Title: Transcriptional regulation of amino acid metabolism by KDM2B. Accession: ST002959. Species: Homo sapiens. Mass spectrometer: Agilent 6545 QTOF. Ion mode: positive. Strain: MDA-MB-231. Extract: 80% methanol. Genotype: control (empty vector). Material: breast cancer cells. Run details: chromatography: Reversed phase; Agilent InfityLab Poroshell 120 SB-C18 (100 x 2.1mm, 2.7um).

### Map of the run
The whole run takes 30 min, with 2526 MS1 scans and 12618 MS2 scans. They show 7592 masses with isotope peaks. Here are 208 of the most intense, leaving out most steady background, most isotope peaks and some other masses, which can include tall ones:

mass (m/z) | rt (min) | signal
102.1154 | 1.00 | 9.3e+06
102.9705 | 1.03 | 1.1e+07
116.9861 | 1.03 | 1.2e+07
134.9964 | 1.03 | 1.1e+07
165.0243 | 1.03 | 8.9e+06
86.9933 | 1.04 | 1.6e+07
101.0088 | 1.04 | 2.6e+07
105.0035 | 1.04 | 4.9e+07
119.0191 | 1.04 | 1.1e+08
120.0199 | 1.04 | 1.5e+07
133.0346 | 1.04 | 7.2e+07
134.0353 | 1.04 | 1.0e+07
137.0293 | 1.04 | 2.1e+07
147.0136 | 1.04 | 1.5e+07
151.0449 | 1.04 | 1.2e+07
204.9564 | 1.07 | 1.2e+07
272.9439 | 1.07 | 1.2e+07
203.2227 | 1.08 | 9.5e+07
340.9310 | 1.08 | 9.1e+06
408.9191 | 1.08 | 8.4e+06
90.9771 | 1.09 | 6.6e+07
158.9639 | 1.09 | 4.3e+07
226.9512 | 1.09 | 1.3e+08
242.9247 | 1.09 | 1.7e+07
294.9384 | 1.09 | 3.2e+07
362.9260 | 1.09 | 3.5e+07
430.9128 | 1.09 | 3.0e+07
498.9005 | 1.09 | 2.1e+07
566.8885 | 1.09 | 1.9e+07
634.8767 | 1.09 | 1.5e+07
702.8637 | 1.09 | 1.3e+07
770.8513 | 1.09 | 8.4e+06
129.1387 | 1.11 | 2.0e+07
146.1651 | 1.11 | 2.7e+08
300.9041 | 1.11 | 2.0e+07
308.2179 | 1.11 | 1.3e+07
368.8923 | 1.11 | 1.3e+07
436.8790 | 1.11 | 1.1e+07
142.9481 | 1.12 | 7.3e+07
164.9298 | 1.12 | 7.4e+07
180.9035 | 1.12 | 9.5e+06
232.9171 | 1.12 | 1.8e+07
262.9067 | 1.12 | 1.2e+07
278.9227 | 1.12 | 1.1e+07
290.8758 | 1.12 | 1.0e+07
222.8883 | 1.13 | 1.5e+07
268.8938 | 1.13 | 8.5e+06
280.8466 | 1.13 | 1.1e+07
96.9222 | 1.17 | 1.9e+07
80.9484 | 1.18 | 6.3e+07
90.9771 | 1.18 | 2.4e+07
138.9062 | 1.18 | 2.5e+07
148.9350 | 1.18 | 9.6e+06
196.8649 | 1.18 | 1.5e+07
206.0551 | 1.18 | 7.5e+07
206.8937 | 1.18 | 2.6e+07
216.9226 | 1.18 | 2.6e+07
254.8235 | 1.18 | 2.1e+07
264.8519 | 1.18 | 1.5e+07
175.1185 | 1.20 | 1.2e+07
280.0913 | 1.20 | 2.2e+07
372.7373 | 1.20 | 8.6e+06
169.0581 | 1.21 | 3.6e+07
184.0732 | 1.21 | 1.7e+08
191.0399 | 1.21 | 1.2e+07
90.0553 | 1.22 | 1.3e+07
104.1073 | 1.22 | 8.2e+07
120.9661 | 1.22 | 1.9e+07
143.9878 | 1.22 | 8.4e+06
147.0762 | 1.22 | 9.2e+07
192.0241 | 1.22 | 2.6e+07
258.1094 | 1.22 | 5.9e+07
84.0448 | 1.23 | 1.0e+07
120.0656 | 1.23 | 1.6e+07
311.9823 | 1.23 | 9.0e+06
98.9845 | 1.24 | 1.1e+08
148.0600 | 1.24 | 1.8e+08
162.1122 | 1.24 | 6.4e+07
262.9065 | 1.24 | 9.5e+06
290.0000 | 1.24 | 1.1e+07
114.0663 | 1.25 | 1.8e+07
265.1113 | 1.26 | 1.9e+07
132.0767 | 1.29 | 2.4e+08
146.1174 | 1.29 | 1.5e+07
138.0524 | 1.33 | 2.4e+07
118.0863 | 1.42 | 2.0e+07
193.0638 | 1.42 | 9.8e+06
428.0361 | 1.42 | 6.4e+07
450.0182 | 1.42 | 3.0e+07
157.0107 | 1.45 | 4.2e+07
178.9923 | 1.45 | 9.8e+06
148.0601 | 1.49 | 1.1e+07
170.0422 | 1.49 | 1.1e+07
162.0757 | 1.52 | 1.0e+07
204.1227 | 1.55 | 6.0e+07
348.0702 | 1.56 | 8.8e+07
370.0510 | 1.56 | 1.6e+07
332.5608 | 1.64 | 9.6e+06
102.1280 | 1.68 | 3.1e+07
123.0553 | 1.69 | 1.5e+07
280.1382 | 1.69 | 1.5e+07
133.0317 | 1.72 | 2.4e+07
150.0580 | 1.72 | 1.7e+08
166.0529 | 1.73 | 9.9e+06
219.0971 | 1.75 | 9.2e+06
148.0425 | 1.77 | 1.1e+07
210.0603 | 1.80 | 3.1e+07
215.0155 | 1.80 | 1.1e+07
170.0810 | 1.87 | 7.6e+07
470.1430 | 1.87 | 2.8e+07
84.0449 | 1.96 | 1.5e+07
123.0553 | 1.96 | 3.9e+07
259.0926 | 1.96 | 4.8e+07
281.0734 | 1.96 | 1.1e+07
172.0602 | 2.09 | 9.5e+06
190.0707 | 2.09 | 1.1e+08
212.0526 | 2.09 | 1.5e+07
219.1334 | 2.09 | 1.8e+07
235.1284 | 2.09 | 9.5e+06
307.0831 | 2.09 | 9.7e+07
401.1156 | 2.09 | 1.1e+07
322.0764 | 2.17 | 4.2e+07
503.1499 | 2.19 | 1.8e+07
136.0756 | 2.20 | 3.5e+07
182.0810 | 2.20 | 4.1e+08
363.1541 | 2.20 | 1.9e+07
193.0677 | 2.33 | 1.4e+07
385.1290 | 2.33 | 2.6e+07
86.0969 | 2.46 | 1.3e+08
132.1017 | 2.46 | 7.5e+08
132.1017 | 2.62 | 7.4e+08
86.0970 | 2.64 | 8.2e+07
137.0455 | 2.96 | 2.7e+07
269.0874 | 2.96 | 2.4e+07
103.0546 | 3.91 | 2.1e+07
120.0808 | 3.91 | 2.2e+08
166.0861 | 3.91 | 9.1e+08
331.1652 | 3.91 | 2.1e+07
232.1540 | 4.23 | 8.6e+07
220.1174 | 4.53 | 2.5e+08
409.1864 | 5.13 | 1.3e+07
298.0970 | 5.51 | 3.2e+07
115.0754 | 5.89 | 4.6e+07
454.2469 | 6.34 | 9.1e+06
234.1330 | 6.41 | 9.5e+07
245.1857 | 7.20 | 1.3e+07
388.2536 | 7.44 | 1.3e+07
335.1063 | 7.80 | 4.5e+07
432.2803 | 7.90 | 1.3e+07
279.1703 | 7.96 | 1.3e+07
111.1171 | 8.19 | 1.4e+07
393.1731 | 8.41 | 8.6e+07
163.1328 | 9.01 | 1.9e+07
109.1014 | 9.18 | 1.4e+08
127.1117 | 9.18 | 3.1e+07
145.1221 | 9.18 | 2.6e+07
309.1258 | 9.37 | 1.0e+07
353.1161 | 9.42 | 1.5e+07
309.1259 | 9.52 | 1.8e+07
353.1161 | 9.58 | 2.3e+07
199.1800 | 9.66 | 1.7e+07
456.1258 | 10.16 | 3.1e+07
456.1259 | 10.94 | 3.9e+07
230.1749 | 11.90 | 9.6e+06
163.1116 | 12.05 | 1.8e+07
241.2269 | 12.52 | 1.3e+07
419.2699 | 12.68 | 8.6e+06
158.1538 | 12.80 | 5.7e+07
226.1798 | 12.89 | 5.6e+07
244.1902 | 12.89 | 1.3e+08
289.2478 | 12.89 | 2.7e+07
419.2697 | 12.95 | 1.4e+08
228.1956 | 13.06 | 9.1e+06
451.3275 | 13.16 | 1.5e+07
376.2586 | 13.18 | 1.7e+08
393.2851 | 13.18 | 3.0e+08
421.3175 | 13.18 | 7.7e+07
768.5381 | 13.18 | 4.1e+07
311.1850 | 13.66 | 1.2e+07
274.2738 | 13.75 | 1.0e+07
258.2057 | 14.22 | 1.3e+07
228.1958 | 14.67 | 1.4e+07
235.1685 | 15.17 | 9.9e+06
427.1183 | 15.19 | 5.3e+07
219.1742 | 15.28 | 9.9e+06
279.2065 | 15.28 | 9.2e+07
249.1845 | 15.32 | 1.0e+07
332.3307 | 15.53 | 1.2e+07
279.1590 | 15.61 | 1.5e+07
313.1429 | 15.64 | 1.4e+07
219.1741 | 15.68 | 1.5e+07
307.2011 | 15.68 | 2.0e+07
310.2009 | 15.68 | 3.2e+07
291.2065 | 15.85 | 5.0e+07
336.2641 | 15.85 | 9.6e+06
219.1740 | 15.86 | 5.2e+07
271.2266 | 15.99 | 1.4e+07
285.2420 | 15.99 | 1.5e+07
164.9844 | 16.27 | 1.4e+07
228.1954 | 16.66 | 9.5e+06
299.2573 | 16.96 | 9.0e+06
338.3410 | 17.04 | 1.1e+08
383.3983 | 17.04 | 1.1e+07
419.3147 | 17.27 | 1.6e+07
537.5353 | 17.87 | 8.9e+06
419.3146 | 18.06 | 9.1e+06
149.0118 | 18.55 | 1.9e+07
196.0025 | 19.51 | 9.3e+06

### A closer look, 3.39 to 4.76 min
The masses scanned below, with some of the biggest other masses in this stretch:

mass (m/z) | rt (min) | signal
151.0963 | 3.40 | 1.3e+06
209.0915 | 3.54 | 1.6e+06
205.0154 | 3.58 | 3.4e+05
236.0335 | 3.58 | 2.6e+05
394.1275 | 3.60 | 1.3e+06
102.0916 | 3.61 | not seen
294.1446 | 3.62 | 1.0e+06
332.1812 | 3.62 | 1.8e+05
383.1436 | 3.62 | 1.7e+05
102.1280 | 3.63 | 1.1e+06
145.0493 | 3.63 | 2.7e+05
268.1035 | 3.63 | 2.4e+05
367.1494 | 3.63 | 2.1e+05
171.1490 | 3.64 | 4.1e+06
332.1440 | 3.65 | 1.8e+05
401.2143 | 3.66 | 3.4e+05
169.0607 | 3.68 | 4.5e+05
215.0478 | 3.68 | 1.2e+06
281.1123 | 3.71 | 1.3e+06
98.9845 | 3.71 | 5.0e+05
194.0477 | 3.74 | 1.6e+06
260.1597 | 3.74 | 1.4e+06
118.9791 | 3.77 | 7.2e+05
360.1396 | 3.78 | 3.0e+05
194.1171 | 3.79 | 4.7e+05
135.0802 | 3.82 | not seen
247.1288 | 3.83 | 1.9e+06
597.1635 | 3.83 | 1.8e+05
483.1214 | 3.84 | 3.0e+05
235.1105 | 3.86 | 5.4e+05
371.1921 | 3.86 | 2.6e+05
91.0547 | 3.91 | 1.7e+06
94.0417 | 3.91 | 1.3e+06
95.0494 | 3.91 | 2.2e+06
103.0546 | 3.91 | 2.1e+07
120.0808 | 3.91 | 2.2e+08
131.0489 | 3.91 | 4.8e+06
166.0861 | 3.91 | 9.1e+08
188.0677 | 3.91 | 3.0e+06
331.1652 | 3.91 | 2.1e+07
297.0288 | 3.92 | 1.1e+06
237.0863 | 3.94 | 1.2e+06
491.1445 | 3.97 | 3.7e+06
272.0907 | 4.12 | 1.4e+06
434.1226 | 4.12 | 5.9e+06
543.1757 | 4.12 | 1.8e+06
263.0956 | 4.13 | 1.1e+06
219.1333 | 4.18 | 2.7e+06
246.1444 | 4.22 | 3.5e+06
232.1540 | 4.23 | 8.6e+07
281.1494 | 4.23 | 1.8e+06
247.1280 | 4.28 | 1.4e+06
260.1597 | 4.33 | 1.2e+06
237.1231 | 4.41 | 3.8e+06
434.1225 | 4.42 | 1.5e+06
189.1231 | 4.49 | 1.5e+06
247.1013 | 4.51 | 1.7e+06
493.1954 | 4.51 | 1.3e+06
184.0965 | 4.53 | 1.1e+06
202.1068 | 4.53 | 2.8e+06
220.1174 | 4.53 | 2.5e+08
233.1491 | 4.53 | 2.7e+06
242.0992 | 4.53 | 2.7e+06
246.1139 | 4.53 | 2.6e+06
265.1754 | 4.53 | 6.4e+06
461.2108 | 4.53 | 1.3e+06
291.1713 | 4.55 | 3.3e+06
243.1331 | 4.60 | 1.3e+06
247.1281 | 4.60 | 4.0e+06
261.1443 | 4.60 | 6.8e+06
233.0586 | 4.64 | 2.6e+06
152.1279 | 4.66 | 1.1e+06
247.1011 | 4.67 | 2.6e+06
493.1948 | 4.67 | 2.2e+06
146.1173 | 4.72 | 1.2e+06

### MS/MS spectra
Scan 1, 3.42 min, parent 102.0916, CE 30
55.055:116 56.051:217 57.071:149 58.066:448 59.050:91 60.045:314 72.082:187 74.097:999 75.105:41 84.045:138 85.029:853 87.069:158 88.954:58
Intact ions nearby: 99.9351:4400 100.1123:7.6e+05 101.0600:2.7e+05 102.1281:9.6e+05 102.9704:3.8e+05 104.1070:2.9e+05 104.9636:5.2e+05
Composition C5H12NO+; not identified further. (p = 0.93).
Assigned peaks: 74.097 = C4H12N+ | 72.082 = C4H10N+ | 60.045 = C2H6NO+ | 59.050 = C3H7O+ | 58.066 = C3H8N+ | 57.071 = C4H9+ | 56.051 = C3H6N+ | 55.055 = C4H7+

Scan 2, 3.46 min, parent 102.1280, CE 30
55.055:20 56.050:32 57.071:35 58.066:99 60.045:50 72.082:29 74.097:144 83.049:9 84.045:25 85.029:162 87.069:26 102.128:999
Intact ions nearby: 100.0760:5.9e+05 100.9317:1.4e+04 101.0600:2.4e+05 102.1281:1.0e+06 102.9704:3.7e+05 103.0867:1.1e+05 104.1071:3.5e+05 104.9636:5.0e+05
Likely formula C6H15N ([M+H]+, ion C6H16N+). (p = 0.98). Class: Organonitrogen compounds.
Assigned peaks: 102.128 = C6H16N+ precursor | 74.097 = C4H12N+ | 72.082 = C4H10N+ | 58.066 = C3H8N+ | 57.071 = C4H9+ | 55.055 = C4H7+
Structure candidates for C6H15N [M+H]+, most likely first: Triethylamine, CCN(CC)CC 0.52 | hexylamine, CCCCCCN 0.05 | something else 0.43

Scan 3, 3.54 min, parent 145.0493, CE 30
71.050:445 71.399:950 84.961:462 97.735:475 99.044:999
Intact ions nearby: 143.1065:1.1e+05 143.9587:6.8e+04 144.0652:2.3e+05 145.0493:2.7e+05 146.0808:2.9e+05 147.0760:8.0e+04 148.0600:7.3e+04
Composition C6H9O4+; not identified further. May be an in-source fragment. Much of the strong signal is not assigned to this ion.

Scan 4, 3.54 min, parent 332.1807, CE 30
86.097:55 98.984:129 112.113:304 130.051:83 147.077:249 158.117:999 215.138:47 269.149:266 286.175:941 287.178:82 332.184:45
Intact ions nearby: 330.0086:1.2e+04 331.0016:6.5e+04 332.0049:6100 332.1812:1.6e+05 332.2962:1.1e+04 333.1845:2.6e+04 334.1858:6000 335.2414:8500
Likely formula C14H25N3O6 ([M+H]+, ion C14H26N3O6+).

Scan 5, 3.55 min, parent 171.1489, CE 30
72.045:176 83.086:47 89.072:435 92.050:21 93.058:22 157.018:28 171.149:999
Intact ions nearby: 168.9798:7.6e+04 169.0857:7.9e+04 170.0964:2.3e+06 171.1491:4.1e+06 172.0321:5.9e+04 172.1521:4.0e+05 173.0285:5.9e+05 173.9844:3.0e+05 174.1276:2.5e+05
Tentatively 3-Cyclohexyl-1,1-dimethylurea, CN(C)C(=O)NC1CCCCC1 (C9H18N2O, [M+H]+). (p = 0.66).
Assigned peaks: 171.149 = C9H19N2O+ precursor | 92.050 = C6H6N+ | 89.072 = C3H9N2O+ | 83.086 = C6H11+ | 72.045 = C3H6NO+
Structure candidates for C9H18N2O [M+H]+, most likely first: 3-Cyclohexyl-1,1-dimethylurea, CN(C)C(=O)NC1CCCCC1 0.66 | something else 0.34

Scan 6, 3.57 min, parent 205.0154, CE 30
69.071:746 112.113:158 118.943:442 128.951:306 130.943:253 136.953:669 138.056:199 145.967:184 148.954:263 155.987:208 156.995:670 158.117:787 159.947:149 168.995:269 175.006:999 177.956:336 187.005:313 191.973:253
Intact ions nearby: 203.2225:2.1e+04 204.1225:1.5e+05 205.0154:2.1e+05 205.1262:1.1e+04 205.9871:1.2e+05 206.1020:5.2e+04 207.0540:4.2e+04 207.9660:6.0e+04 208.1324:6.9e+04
Reads as iron adduct ion (FeC6H13O4+). (p = 0.95)

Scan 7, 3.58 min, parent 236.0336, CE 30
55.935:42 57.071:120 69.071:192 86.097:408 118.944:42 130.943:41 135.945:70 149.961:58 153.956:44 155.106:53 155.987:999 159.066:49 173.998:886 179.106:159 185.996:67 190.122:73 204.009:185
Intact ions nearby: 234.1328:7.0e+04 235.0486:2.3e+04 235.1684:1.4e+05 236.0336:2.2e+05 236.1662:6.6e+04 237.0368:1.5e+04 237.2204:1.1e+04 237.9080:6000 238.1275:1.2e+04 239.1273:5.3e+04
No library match. No formula scored well. Neutral losses: CH4O to 204.009.

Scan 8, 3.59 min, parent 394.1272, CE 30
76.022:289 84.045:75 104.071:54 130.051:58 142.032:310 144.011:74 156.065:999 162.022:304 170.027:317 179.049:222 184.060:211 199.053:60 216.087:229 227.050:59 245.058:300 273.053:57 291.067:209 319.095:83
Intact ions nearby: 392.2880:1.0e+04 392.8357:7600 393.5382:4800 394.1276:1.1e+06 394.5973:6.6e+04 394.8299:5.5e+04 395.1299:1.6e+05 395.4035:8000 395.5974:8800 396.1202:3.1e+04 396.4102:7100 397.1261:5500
Likely formula C14H23N3O8S ([M+H]+, ion C14H24N3O8S+). (p = 1.00).
Assigned peaks: 227.050 = C9H11N2O3S+ | 216.087 = C9H14NO5+ | 184.060 = C8H10NO4+ | 170.027 = C7H8NO2S+ | 144.011 = C5H6NO2S+ | 142.032 = C6H8NOS+ | 130.051 = C5H8NO3+ | 104.071 = C4H10NO2+ | 84.045 = C4H6NO+ | 76.022 = C2H6NS+
Structure candidates for C14H23N3O8S [M+H]+, most likely first: COC(=O)C(C)NC(CCC(=O)NC(CS)C(=O)NCC(=O)O)C(=O)O (in silico) 0.12 | CC(CC(=O)O)NC(CCC(=O)NC(CS)C(=O)NCC(=O)O)C(=O)O (in silico) 0.04 | something else 0.84

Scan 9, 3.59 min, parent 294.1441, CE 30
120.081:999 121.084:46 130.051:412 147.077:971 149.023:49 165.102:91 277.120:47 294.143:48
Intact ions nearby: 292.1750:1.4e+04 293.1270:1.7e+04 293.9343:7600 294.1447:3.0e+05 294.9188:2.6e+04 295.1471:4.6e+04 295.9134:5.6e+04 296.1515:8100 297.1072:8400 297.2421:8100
Formula C14H19N3O4, ion [M+H]+. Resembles Phe-Gln (NC(=O)CCC(NC(=O)C(N)Cc1ccccc1)C(=O)O) but not peak for peak; possibly an isomer.
Assigned peaks: 294.143 = C14H20N3O4+ precursor | 165.102 = C9H13N2O+ | 147.077 = C5H11N2O3+ | 130.051 = C5H8NO3+ | 120.081 = C8H10N+

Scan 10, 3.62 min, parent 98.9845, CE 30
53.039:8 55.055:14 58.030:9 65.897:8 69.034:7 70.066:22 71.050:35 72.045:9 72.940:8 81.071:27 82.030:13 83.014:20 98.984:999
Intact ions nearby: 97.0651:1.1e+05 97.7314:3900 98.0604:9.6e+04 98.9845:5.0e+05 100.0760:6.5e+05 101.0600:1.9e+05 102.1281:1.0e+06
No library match. No formula scored well.

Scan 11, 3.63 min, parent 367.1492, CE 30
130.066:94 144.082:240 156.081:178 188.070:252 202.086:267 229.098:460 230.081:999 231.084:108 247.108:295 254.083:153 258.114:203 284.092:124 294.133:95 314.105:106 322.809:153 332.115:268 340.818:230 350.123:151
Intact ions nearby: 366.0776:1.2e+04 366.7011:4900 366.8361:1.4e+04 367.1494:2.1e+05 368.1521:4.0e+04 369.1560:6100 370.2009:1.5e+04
Likely 1-beta-D-Glucopyranosyl-L-tryptophan, NC(Cc1cn(C2OC(CO)C(O)C(O)C2O)c2ccccc12)C(=O)O or a close isomer (C17H22N2O7, [M+H]+). (p = 0.72).
Assigned peaks: 332.115 = C17H18NO6+ | 284.092 = C16H14NO4+ | 258.114 = C15H16NO3+ | 247.108 = C13H15N2O3+ | 230.081 = C13H12NO3+ | 229.098 = C13H13N2O2+ | 202.086 = C12H12NO2+ | 188.070 = C11H10NO2+ | 156.081 = C11H10N+ | 144.082 = C10H10N+ | 130.066 = C9H8N+

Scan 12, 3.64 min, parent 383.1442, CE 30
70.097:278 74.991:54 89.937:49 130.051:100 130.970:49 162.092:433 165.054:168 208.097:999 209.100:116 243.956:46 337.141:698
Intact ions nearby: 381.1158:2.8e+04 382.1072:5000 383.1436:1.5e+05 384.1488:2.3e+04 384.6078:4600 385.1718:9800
Likely formula C17H22N2O8 ([M+H]+, ion C17H23N2O8+). (p = 0.80). Class: Carboxylic acids and derivatives.
Assigned peaks: 337.141 = C16H21N2O6+ | 208.097 = C11H14NO3+ | 165.054 = C9H9O3+ | 162.092 = C10H12NO+ | 130.051 = C5H8NO3+

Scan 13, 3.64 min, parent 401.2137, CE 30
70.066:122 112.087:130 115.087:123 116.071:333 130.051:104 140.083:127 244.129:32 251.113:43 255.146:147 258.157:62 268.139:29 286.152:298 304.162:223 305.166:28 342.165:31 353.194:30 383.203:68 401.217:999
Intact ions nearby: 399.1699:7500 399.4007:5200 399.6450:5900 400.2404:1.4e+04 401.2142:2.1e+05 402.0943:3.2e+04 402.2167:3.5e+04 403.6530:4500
Likely formula C16H28N6O6 ([M+H]+, ion C16H29N6O6+). (p = 0.99).
Assigned peaks: 401.217 = C16H29N6O6+ precursor | 353.194 = C15H25N6O4+ | 304.162 = C11H22N5O5+ | 286.152 = C11H20N5O4+ | 258.157 = C10H20N5O3+ | 255.146 = C11H19N4O3+ | 244.129 = C10H18N3O4+ | 140.083 = C6H10N3O+ | 130.051 = C5H8NO3+ | 116.071 = C5H10NO2+ | 115.087 = C5H11N2O+ | 112.087 = C5H10N3+ | 70.066 = C4H8N+

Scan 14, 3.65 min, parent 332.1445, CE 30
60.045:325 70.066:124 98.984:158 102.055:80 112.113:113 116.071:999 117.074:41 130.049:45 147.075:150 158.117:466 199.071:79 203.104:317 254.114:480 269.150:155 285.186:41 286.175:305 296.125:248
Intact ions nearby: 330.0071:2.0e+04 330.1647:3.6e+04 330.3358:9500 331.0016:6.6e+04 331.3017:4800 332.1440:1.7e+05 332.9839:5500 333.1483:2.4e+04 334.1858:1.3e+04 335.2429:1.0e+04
Likely formula C13H21N3O7 ([M+H]+, ion C13H22N3O7+). (p = 1.00).
Assigned peaks: 296.125 = C13H18N3O5+ | 254.114 = C11H16N3O4+ | 203.104 = C8H15N2O4+ | 199.071 = C8H11N2O4+ | 158.117 = C8H16NO2+ | 130.049 = C5H8NO3+ | 116.071 = C5H10NO2+ | 112.113 = C7H14N+ | 102.055 = C4H8NO2+ | 70.066 = C4H8N+ | 60.045 = C2H6NO+

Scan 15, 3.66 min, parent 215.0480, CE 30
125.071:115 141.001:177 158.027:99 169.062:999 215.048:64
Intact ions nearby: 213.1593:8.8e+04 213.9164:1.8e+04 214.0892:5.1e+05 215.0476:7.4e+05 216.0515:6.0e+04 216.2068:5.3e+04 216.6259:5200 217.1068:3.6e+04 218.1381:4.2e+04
Likely formula C8H10N2O3S ([M+H]+, ion C8H11N2O3S+). (p = 0.98).
Assigned peaks: 215.048 = C8H11N2O3S+ precursor | 169.062 = C7H9N2O3+ | 158.027 = C6H8NO2S+ | 141.001 = C6H5O2S+ | 125.071 = C6H9N2O+
Structure candidates for C8H10N2O3S [M+H]+, most likely first: 1-(benzenesulfonyl)-3-methylurea, CNC(=O)NS(=O)(=O)c1ccccc1 0.53 | something else 0.47

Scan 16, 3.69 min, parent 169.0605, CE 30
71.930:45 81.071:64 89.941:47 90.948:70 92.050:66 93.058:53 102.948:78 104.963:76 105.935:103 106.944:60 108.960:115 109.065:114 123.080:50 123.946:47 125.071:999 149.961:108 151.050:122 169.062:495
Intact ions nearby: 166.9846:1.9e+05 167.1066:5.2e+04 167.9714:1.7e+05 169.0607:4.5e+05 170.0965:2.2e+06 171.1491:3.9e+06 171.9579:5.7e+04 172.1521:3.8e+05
Composition C7H9N2O3+; not identified further. May be an in-source fragment. (p = 0.96).
Assigned peaks: 169.062 = C7H9N2O3+ precursor | 151.050 = C7H7N2O2+ | 125.071 = C6H9N2O+ | 92.050 = C6H6N+ | 81.071 = C6H9+

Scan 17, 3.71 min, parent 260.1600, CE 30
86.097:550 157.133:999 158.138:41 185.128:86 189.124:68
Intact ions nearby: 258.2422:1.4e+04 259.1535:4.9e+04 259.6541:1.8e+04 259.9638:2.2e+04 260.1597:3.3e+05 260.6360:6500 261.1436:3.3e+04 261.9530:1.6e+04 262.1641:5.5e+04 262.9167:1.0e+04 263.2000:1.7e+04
Likely formula C11H21N3O4 ([M+H]+, ion C11H22N3O4+). (p = 1.00).
Assigned peaks: 189.124 = C8H17N2O3+ | 157.133 = C8H17N2O+ | 86.097 = C5H12N+
Structure candidates for C11H21N3O4 [M+H]+, most likely first: Ala-Leu-Gly, CC(C)CC(NC(=O)C(C)N)C(=O)NCC(=O)O 0.34 | Ala-Ile-Gly, CCC(C)C(NC(=O)C(C)N)C(=O)NCC(=O)O 0.07 | something else 0.59

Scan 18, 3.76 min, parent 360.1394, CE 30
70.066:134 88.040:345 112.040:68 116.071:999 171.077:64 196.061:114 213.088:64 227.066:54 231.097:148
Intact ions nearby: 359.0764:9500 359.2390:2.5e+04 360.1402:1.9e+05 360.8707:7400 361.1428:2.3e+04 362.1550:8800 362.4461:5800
Likely formula C14H21N3O8 ([M+H]+, ion C14H22N3O8+). (p = 1.00).
Assigned peaks: 227.066 = C9H11N2O5+ | 213.088 = C9H13N2O4+ | 196.061 = C9H10NO4+ | 171.077 = C7H11N2O3+ | 116.071 = C5H10NO2+ | 112.040 = C5H6NO2+ | 88.040 = C3H6NO2+ | 70.066 = C4H8N+
Structure candidates for C14H21N3O8 [M+H]+, most likely first: Glu-Asp-Pro, NC(CCC(=O)O)C(=O)NC(CC(=O)O)C(=O)N1CCCC1C(=O)O 0.07 | CC(=O)NC(CO)C(=O)NC(CC(=O)O)C(=O)N1CCCC1C(=O)O (in silico) 0.06 | something else 0.87

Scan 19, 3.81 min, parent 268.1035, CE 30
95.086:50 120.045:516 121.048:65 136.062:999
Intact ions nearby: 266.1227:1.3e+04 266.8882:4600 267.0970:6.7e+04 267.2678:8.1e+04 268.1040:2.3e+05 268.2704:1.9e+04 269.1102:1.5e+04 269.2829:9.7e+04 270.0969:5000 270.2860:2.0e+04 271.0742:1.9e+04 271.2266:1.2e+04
Likely formula C10H13N5O4 ([M+H]+, ion C10H14N5O4+). (p = 0.96).
Assigned peaks: 136.062 = C5H6N5+ | 120.045 = C7H6NO+ | 95.086 = C7H11+
Structure candidates for C10H13N5O4 [M+H]+, most likely first: Adenosine, Nc1ncnc2c1ncn2C1OC(CO)C(O)C1O 0.13 | something else 0.87

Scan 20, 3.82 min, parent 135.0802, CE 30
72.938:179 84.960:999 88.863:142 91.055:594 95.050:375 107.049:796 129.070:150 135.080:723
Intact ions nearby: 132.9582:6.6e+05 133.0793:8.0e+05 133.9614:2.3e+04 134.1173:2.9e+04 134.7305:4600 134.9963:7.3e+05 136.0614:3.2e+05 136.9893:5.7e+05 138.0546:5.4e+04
Composition C9H11O+; not identified further. (p = 1.00).
Assigned peaks: 135.080 = C9H11O+ precursor | 107.049 = C7H7O+ | 95.050 = C6H7O+ | 91.055 = C7H7+

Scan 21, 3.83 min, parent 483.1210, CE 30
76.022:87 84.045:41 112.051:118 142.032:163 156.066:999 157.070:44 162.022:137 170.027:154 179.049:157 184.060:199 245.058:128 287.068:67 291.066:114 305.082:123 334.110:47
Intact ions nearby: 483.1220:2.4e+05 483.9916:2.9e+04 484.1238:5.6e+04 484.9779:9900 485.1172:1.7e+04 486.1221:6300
Likely formula C16H26N4O9S2 ([M+H]+, ion C16H27N4O9S2+). (p = 0.98).
Assigned peaks: 305.082 = C11H17N2O6S+ | 291.066 = C10H15N2O6S+ | 184.060 = C6H8N4O3+• | 179.049 = C5H11N2O3S+ | 170.027 = C7H8NO2S+ | 156.066 = C7H10NO3+ | 142.032 = C6H8NOS+ | 112.051 = C4H6N3O+ | 84.045 = C4H6NO+ | 76.022 = C2H6NS+
Structure candidates for C16H26N4O9S2 [M+H]+, most likely first: CC(NC(CCC(=O)NC(CS)C(=O)NCC(=O)O)C(=O)O)C(=O)NC(CS)C(=O)O (in silico) 0.22 | something else 0.78

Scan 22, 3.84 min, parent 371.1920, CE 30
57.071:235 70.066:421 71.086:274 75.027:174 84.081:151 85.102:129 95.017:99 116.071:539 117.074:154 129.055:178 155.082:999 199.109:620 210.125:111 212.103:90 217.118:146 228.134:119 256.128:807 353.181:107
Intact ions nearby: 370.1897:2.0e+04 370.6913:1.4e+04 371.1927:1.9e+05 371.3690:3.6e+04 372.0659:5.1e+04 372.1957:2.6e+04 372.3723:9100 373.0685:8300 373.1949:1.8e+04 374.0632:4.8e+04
Likely formula C16H26N4O6 ([M+H]+, ion C16H27N4O6+). (p = 0.98).
Assigned peaks: 228.134 = C10H18N3O3+ | 217.118 = C9H17N2O4+ | 212.103 = C9H14N3O3+ | 210.125 = C10H16N3O2+ | 199.109 = C9H15N2O3+ | 155.082 = C7H11N2O2+ | 129.055 = C6H9O3+ | 116.071 = C5H10NO2+ | 85.102 = C6H13+ | 84.081 = C5H10N+ | 71.086 = C5H11+ | 70.066 = C4H8N+ | 57.071 = C4H9+

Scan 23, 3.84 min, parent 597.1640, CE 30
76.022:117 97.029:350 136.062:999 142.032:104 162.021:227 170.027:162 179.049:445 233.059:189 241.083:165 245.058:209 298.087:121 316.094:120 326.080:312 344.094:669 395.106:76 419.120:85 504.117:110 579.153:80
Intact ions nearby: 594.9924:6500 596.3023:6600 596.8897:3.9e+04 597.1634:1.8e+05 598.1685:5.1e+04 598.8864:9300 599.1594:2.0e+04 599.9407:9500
C21H26FN10O8S+ fits the precursor's mass; [M+H]+ of C21H25FN10O8S. Structure not assigned.
Assigned peaks: 170.027 = C7H8NO2S+ | 142.032 = C6H8NOS+ | 136.062 = C5H6N5+ | 76.022 = C2H6NS+

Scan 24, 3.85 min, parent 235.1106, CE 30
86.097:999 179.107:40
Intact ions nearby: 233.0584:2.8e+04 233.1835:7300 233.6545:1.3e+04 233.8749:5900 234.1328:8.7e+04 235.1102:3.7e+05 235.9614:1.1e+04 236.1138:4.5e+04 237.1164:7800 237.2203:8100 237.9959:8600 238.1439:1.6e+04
Likely formula C9H18N2O3S ([M+H]+, ion C9H19N2O3S+). (p = 0.93).
Assigned peaks: 86.097 = C5H12N+
Structure candidates for C9H18N2O3S [M+H]+, most likely first: leucylcysteine, CC(C)CC(N)C(=O)NC(CS)C(=O)O 0.19 | something else 0.81

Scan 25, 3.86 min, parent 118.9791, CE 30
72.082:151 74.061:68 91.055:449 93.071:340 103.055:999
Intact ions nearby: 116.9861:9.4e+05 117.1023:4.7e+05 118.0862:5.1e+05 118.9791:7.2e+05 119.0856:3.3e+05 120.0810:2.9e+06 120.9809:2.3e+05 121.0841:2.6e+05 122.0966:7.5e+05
Likely inorganic or metal-containing ion. This scan alone may not settle the call. (p = 0.78)

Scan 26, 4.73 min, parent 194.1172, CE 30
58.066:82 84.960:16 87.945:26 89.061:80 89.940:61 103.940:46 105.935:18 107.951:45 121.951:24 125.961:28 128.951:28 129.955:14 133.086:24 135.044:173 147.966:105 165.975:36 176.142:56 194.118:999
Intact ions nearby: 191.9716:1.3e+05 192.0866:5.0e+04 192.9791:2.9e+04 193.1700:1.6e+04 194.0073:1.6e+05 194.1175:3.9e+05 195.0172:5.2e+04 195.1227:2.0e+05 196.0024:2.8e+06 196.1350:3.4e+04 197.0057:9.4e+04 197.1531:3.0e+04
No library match. No formula scored well. Neutral losses: C3H9N to 135.044. Small ions: 133.086 C6H13O3+.

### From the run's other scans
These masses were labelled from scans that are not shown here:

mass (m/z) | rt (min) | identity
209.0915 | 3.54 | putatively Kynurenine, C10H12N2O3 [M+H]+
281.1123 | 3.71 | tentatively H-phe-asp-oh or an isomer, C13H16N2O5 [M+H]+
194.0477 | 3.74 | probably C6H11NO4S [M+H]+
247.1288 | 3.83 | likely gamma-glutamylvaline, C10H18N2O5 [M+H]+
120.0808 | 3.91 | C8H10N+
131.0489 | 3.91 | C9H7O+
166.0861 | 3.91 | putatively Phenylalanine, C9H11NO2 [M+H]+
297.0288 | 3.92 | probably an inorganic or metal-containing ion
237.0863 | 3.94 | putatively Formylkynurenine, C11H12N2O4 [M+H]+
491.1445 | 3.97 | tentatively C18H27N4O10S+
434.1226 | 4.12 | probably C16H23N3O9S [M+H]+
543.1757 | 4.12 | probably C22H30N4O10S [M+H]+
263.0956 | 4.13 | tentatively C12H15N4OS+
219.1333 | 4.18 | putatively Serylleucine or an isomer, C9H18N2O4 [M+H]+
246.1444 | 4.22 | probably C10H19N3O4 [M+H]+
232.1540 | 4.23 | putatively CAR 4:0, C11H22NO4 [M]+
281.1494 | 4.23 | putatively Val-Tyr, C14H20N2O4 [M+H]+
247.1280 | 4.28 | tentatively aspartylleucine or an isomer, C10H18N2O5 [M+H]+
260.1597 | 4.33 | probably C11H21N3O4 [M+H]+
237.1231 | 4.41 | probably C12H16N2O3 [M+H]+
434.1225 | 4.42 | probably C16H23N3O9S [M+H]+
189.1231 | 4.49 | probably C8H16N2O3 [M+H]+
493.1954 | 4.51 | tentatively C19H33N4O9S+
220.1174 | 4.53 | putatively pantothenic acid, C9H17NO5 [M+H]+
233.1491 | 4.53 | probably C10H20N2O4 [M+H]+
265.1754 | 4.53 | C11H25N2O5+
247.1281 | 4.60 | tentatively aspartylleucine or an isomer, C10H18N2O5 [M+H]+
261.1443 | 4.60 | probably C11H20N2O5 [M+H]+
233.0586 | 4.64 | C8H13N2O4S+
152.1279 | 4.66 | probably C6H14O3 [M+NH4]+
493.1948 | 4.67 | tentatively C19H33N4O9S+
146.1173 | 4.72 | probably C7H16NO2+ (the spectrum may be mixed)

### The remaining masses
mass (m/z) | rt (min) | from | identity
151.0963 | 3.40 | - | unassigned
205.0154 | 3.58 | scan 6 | probably an iron adduct ion
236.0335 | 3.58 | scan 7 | unassigned
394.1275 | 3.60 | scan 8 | probably C14H23N3O8S [M+H]+
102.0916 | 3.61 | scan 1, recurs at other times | C5H12NO+ (not in the survey scan, so doubtful) (perhaps background, or a peak's tail)
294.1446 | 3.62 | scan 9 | tentatively Phe-Gln or an isomer, C14H19N3O4 [M+H]+
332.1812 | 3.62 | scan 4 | probably C14H25N3O6 [M+H]+
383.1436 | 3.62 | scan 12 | probably C17H22N2O8 [M+H]+
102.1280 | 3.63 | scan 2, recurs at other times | probably C6H15N [M+H]+ (perhaps background, or a peak's tail)
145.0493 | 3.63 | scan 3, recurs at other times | probably C6H9O4+ (the spectrum may be mixed) (perhaps background, or a peak's tail)
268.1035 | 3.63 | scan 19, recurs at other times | probably C10H13N5O4 [M+H]+ (perhaps background, or a peak's tail)
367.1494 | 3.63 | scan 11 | likely 1-beta-D-Glucopyranosyl-L-tryptophan or an isomer, C17H22N2O7 [M+H]+
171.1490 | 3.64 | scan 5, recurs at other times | tentatively 3-Cyclohexyl-1,1-dimethylurea, C9H18N2O [M+H]+ (perhaps background, or a peak's tail)
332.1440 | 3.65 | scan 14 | probably C13H21N3O7 [M+H]+
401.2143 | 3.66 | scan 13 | probably C16H28N6O6 [M+H]+
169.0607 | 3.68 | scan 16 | C7H9N2O3+
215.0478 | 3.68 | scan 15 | probably C8H10N2O3S [M+H]+
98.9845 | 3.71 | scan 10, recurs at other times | unassigned (perhaps background, or a peak's tail)
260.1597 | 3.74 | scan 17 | probably C11H21N3O4 [M+H]+
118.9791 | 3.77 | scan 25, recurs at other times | probably an inorganic or metal-containing ion (perhaps background, or a peak's tail)
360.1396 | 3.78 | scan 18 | probably C14H21N3O8 [M+H]+
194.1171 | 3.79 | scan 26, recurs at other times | unassigned (perhaps background, or a peak's tail)
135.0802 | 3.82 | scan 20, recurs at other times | C9H11O+ (not in the survey scan, so doubtful) (perhaps background, or a peak's tail)
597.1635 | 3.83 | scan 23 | probably C21H25FN10O8S [M+H]+
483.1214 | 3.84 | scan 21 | probably C16H26N4O9S2 [M+H]+
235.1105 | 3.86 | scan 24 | probably C9H18N2O3S [M+H]+
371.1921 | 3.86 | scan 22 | probably C16H26N4O6 [M+H]+
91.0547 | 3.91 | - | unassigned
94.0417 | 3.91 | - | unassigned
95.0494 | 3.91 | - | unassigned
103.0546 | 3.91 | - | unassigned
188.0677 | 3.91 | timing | probably [M+Na]+ of the molecule that gives 166.0861 (putatively Phenylalanine)
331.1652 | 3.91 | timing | probably [2M+H]+ of the molecule that gives 166.0861 (putatively Phenylalanine)
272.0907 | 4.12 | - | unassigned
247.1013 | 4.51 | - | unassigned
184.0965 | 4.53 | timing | probably [M+H-2H2O]+ of the molecule that gives 220.1174 (putatively pantothenic acid)
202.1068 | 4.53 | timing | probably [M+H-H2O]+ of the molecule that gives 220.1174 (putatively pantothenic acid)
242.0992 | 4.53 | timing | probably [M+Na]+ of the molecule that gives 220.1174 (putatively pantothenic acid)
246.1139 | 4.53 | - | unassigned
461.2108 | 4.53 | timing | probably [2M+Na]+ of the molecule that gives 220.1174 (putatively pantothenic acid)
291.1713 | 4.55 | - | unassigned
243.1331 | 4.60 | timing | probably [M+H-H2O]+ of the molecule that gives 261.1443 (C11H20N2O5)
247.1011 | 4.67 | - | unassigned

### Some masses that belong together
- At 3.91 min, 3 masses probably come from one molecule, putatively Phenylalanine (C9H11NO2): 166.0861 [M+H]+, 188.0677 [M+Na]+ and 331.1652 [2M+H]+.
- At 4.53 min, 5 masses probably come from one molecule, putatively pantothenic acid (C9H17NO5): 220.1174 [M+H]+, 242.0992 [M+Na]+, 202.1068 [M+H-H2O]+, 184.0965 [M+H-2H2O]+ and 461.2108 [2M+Na]+.
- At 4.60 min, 2 masses probably come from one molecule, C11H20N2O5: 261.1443 [M+H]+ and 243.1331 [M+H-H2O]+.